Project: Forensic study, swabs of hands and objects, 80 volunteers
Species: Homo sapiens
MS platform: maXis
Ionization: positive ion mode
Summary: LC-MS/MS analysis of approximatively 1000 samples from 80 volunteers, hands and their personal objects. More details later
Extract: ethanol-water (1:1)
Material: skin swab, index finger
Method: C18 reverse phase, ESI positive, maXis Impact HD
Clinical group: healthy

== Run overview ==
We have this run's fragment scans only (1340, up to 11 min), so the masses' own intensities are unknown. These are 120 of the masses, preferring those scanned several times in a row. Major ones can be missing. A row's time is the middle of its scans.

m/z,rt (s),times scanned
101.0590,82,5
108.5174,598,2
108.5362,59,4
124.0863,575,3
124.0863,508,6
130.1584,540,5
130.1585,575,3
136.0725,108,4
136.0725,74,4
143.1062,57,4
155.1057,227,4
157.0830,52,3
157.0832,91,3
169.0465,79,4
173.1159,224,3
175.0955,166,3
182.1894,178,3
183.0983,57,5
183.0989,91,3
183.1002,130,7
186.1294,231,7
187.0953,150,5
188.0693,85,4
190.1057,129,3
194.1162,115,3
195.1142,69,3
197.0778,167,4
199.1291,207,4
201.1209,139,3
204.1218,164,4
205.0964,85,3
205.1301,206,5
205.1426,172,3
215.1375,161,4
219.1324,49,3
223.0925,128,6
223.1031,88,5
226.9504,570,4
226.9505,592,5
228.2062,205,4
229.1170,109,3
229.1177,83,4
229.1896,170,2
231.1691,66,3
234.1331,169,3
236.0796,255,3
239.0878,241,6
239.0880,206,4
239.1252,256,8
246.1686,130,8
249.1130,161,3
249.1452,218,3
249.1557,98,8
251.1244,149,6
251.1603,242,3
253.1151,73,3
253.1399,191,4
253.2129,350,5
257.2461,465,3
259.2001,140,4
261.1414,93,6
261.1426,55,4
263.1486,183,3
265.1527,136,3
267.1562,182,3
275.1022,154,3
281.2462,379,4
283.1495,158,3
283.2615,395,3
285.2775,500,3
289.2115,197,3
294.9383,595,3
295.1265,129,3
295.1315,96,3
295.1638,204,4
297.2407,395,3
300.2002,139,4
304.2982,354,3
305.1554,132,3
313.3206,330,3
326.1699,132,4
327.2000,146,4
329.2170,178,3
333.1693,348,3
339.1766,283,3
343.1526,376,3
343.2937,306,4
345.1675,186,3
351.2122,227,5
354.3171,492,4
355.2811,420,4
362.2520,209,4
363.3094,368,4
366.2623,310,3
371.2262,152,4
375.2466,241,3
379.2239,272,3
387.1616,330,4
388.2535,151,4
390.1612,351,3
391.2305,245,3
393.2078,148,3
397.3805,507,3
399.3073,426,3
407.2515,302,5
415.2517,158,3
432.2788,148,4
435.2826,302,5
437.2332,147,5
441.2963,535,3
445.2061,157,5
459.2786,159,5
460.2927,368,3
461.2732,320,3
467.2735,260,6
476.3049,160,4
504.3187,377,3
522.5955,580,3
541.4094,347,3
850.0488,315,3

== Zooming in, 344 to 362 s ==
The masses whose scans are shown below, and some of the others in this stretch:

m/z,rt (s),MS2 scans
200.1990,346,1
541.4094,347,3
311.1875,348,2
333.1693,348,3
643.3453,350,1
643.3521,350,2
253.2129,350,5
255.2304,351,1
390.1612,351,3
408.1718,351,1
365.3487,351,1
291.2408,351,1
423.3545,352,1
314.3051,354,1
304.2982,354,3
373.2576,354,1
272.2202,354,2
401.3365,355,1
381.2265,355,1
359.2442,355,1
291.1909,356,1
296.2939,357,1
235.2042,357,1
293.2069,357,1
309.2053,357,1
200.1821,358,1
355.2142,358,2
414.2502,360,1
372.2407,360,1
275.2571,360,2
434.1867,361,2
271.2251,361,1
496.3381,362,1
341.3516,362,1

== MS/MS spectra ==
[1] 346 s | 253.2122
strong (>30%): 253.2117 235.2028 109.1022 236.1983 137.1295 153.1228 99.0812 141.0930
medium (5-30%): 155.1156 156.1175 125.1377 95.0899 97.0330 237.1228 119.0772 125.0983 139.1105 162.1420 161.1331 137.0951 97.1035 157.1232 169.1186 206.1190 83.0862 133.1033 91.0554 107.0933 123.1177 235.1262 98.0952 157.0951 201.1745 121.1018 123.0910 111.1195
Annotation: Precursor loses H2O to 235.2028.

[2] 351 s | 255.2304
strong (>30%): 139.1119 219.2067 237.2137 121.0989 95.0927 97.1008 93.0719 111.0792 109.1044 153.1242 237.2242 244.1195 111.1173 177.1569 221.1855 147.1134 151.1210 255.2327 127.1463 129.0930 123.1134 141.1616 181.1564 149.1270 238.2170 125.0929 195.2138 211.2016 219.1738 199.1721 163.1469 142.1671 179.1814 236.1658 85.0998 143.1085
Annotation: Ion formula C16H31O2+; adduct and structure open. Much of the strong signal is not assigned to this ion.

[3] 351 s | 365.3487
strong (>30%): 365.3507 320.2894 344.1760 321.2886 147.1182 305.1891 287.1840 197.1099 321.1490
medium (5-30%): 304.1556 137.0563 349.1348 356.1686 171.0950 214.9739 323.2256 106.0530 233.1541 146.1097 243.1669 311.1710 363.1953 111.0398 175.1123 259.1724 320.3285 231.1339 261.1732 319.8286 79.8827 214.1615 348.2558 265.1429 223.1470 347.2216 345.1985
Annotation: Precursor loses CH3NO to 320.3285, C2H7N to 320.2894.

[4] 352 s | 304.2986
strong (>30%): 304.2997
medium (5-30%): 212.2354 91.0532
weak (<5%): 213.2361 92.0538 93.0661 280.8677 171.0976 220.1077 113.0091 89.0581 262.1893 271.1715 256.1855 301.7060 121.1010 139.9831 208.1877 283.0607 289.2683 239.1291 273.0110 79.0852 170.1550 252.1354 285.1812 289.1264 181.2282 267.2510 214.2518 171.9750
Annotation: Ion formula C21H38N+; adduct and structure open. (p = 1.00). Class: Benzene and substituted derivatives.
Assigned peaks:
  304.2997 C21H38N+ precursor
  214.2518 C14H32N+
  212.2354 C14H30N+
  121.1010 C9H13+
  91.0532 C7H7+

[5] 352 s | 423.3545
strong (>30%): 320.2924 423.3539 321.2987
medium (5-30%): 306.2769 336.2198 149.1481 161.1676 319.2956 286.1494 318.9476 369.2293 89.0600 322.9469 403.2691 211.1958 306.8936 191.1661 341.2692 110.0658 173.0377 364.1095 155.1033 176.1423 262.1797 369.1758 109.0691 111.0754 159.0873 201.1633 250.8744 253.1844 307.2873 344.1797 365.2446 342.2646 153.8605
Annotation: Ion formula probably C25H47N2O3+. A better scan would help confirm this.

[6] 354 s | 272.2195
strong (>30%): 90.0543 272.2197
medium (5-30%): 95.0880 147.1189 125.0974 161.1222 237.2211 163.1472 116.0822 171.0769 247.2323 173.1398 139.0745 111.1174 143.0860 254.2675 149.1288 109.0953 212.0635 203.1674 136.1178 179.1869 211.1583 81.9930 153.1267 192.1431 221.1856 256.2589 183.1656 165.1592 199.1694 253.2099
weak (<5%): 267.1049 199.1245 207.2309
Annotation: Ion formula probably C15H30NO3+. A better scan would help confirm this. (p = 0.80).
Assigned peaks:
  272.2197 C15H30NO3+ precursor
  199.1694 C12H23O2+
  163.1472 C12H19+
  153.1267 C10H17O+
  143.0860 C11H11+
  139.0745 C8H11O2+
  111.1174 C8H15+
  90.0543 C3H8NO2+

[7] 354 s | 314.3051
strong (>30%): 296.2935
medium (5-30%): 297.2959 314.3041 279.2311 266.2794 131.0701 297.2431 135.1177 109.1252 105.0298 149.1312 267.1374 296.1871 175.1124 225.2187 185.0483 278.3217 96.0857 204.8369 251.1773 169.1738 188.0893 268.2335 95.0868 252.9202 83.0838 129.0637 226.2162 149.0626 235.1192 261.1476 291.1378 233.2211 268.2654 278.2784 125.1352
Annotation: Likely formula C19H39NO2 ([M+H]+, ion C19H40NO2+). (p = 0.78).
Assigned peaks:
  314.3041 C19H40NO2+ precursor
  296.2935 C19H38NO+
  226.2162 C14H28NO+
  149.1312 C11H17+

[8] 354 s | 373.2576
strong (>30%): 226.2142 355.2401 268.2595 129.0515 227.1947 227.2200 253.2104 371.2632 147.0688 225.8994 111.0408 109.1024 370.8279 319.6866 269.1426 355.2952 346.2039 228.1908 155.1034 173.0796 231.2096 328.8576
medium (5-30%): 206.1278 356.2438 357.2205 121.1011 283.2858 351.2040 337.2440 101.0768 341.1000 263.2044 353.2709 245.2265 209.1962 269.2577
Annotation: Ion formula probably C20H37O6+. A better scan would help confirm this. Much of the strong signal is not assigned to this ion.

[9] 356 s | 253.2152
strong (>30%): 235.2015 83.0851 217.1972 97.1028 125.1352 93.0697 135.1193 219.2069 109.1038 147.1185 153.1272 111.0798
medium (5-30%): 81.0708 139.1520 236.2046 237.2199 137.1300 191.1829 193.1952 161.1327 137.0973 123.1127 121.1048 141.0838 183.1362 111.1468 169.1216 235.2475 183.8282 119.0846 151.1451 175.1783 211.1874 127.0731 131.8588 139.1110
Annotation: Ion formula C16H29O2+; adduct and structure open. Much of the strong signal is not assigned to this ion.

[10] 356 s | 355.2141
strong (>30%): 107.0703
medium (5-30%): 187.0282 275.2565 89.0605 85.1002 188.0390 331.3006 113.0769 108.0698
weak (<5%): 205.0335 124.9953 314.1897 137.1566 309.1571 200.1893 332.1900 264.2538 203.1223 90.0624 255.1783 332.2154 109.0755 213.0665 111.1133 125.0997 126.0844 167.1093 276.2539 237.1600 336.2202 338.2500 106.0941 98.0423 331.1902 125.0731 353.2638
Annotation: Precursor loses SO3 to 275.2565. Fragments with one fitting formula: 107.0703 C4H11O3+, 89.0605 C4H9O2+, 85.1002 C6H13+.

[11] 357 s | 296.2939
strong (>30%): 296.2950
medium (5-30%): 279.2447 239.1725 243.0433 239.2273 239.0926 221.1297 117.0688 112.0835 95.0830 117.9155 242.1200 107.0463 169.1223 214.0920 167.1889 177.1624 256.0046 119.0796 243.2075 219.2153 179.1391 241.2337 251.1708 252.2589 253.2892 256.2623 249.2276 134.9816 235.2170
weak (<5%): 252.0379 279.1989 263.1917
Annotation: Ion formula probably C19H38NO+. A better scan would help confirm this.

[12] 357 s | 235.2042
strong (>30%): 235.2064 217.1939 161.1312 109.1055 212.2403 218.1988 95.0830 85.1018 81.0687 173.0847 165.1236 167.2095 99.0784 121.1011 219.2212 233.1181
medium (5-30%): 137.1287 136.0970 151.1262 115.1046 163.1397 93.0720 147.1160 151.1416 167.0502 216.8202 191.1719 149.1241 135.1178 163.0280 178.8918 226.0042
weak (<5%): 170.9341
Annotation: Ion formula C16H27O+; adduct and structure open. Much of the strong signal is not assigned to this ion.

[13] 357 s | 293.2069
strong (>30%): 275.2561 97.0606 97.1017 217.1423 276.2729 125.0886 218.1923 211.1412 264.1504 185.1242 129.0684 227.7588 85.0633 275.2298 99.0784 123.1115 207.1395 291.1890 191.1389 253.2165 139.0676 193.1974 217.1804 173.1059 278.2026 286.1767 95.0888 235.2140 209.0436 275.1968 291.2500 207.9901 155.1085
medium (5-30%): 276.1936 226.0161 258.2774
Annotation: Precursor loses H2O to 275.1968. Fragments with one fitting formula: 97.1017 C7H13+.

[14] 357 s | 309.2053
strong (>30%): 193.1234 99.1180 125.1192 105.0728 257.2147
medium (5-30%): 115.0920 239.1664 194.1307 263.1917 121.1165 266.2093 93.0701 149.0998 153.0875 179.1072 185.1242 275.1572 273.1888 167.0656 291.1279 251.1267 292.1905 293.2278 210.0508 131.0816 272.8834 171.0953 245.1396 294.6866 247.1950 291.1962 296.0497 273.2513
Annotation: Ion formula probably C18H29O4+. Much of the strong signal is not assigned to this ion.

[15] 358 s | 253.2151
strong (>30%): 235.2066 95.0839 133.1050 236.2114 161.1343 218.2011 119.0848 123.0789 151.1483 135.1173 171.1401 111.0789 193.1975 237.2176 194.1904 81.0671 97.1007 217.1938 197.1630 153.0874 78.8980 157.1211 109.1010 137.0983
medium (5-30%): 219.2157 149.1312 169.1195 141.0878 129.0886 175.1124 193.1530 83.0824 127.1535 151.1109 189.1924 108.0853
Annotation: Ion formula C16H29O2+; adduct and structure open. Much of the strong signal is not assigned to this ion.

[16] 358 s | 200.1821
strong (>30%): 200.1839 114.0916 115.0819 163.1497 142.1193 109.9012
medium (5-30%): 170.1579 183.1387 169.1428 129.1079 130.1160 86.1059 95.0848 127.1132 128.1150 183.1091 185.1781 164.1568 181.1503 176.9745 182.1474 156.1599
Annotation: No annotation.

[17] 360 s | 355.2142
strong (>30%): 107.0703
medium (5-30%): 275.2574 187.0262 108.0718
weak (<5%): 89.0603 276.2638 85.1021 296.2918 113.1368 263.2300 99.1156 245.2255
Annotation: [M+H]+ of C16H34O6S; probably 2-(2-dodecoxyethoxy)ethyl hydrogen sulfate, CCCCCCCCCCCCOCCOCCOS(=O)(=O)O or a near isomer. (p = 0.75). Class: Organic sulfuric acids and derivatives.
Assigned peaks:
  275.2574 C16H35O3+
  187.0262 C4H11O6S+
  107.0703 C4H11O3+
  89.0603 C4H9O2+

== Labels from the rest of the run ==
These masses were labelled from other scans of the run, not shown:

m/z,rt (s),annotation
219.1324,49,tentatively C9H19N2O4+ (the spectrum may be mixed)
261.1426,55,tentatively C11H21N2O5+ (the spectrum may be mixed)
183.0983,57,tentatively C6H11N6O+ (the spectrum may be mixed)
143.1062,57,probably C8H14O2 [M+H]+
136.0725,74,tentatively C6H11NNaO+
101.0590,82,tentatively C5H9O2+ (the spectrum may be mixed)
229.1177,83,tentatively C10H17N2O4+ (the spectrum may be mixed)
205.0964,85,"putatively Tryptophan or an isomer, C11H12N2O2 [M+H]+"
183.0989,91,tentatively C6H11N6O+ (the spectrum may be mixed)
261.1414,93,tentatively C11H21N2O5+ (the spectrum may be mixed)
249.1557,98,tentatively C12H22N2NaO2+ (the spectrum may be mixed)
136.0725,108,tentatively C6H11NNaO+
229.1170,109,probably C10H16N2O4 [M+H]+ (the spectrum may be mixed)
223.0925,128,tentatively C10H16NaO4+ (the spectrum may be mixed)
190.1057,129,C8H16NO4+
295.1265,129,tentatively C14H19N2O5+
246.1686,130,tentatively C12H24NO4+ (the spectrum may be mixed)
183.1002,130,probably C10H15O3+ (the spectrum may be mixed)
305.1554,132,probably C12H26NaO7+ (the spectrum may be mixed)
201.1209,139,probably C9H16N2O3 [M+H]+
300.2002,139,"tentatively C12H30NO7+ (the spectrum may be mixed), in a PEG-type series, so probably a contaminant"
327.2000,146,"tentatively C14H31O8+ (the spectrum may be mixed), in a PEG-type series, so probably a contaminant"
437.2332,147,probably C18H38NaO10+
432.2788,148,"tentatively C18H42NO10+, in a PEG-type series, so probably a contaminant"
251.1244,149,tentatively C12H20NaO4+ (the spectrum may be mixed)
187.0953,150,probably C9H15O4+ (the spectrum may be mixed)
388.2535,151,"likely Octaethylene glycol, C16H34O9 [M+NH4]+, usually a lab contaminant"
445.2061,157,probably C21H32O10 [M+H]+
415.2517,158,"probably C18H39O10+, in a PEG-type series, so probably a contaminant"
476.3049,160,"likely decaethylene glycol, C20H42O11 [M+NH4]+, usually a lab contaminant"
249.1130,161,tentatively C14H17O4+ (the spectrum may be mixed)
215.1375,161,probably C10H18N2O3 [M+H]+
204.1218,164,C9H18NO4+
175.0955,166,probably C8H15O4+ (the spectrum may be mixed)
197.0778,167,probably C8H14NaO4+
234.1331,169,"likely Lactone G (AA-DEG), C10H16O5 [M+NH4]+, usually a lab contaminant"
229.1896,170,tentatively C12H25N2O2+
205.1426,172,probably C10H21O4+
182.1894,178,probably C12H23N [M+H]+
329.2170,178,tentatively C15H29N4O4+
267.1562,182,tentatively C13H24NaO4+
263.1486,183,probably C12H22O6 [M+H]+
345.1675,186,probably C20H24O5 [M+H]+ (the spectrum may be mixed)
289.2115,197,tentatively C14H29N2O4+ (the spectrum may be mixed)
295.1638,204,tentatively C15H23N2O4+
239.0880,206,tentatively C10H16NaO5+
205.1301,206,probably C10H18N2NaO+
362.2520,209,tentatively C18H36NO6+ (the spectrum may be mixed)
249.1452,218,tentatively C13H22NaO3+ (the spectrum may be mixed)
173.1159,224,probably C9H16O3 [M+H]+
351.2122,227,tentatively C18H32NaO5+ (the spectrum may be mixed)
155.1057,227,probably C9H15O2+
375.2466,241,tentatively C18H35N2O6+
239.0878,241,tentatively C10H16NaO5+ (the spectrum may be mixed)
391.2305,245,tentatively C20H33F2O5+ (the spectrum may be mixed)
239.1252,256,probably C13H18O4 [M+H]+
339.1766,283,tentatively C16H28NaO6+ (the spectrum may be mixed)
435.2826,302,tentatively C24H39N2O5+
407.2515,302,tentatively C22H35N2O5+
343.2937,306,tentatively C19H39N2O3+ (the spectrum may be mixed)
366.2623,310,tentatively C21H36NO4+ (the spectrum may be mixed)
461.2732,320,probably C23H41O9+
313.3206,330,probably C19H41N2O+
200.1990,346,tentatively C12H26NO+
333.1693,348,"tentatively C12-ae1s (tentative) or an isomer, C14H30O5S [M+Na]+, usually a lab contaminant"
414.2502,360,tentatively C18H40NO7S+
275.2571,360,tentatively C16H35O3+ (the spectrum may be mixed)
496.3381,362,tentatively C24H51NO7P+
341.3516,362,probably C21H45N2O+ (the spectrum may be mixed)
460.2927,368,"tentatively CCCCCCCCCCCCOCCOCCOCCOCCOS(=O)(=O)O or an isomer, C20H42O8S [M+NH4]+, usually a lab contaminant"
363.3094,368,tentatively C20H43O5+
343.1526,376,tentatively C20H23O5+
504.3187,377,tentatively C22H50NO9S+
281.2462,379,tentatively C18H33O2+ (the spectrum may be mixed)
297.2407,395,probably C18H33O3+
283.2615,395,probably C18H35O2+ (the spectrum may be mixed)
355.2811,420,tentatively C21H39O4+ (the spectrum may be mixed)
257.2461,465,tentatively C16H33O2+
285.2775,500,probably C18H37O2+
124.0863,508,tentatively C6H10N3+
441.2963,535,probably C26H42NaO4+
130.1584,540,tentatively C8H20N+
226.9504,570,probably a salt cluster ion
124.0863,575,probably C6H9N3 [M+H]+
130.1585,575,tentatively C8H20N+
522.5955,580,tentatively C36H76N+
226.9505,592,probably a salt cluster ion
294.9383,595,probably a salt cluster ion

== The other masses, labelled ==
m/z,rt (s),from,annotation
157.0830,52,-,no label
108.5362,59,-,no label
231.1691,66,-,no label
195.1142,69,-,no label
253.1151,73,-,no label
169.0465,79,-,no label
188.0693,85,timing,probably [M+H-NH3]+ of the molecule that gives 205.0964 (putatively Tryptophan or an isomer)
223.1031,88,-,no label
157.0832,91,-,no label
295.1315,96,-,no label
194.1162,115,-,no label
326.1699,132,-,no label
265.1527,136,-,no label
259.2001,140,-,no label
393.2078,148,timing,"probably [M+Na]+ of the molecule that gives 388.2535 (likely Octaethylene glycol), usually a lab contaminant"
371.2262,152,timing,"probably [M+H]+ of the molecule that gives 388.2535 (likely Octaethylene glycol), usually a lab contaminant"
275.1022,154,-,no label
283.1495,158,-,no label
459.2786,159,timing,"probably [M+H]+ of the molecule that gives 476.3049 (likely decaethylene glycol), usually a lab contaminant"
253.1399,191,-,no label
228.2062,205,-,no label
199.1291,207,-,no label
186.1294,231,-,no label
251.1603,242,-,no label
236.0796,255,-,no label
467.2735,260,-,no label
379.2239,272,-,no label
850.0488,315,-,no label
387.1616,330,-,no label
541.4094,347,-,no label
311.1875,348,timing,"probably [M+H]+ of the molecule that gives 333.1693 (tentatively C12-ae1s (tentative) or an isomer), usually a lab contaminant"
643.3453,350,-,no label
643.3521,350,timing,"probably [2M+Na]+ of the molecule that gives 333.1693 (tentatively C12-ae1s (tentative) or an isomer), usually a lab contaminant"
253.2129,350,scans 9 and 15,probably C16H29O2+ (the spectrum may be mixed)
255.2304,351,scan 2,probably C16H31O2+ (the spectrum may be mixed)
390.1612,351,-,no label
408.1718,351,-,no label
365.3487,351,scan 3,no label
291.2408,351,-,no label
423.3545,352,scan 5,tentatively C25H47N2O3+
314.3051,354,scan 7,probably C19H39NO2 [M+H]+
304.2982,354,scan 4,C21H38N+
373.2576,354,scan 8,tentatively C20H37O6+ (the spectrum may be mixed)
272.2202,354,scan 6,tentatively C15H30NO3+
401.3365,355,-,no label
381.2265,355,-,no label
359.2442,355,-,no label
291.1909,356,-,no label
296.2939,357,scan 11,tentatively C19H38NO+
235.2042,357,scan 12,probably C16H27O+ (the spectrum may be mixed)
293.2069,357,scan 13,no label
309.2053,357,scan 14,tentatively C18H29O4+ (the spectrum may be mixed)
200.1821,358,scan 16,no label
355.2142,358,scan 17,"likely 2-(2-dodecoxyethoxy)ethyl hydrogen sulfate or an isomer, C16H34O6S [M+H]+, usually a lab contaminant"
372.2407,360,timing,"probably [M+NH4]+ of the molecule that gives 355.2142 (likely 2-(2-dodecoxyethoxy)ethyl hydrogen sulfate or an isomer), usually a lab contaminant"
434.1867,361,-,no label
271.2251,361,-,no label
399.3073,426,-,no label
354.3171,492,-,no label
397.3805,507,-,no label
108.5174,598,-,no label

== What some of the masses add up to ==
- At 85 s, 2 masses probably come from one molecule, putatively Tryptophan or an isomer (C11H12N2O2): 205.0964 [M+H]+ and 188.0693 [M+H-NH3]+.
- At 151 s, 3 masses probably come from one molecule, likely Octaethylene glycol (C16H34O9), usually a lab contaminant: 388.2535 [M+NH4]+, 371.2262 [M+H]+ and 393.2078 [M+Na]+.
- At 160 s, 2 masses probably come from one molecule, likely decaethylene glycol (C20H42O11), usually a lab contaminant: 476.3049 [M+NH4]+ and 459.2786 [M+H]+.
- At 348 s, 3 masses probably come from one molecule, tentatively C12-ae1s (tentative) or an isomer (C14H30O5S), usually a lab contaminant: 333.1693 [M+Na]+, 311.1875 [M+H]+ and 643.3521 [2M+Na]+.
- At 358 s, 2 masses probably come from one molecule, likely 2-(2-dodecoxyethoxy)ethyl hydrogen sulfate or an isomer (C16H34O6S), usually a lab contaminant: 355.2142 [M+H]+ and 372.2407 [M+NH4]+.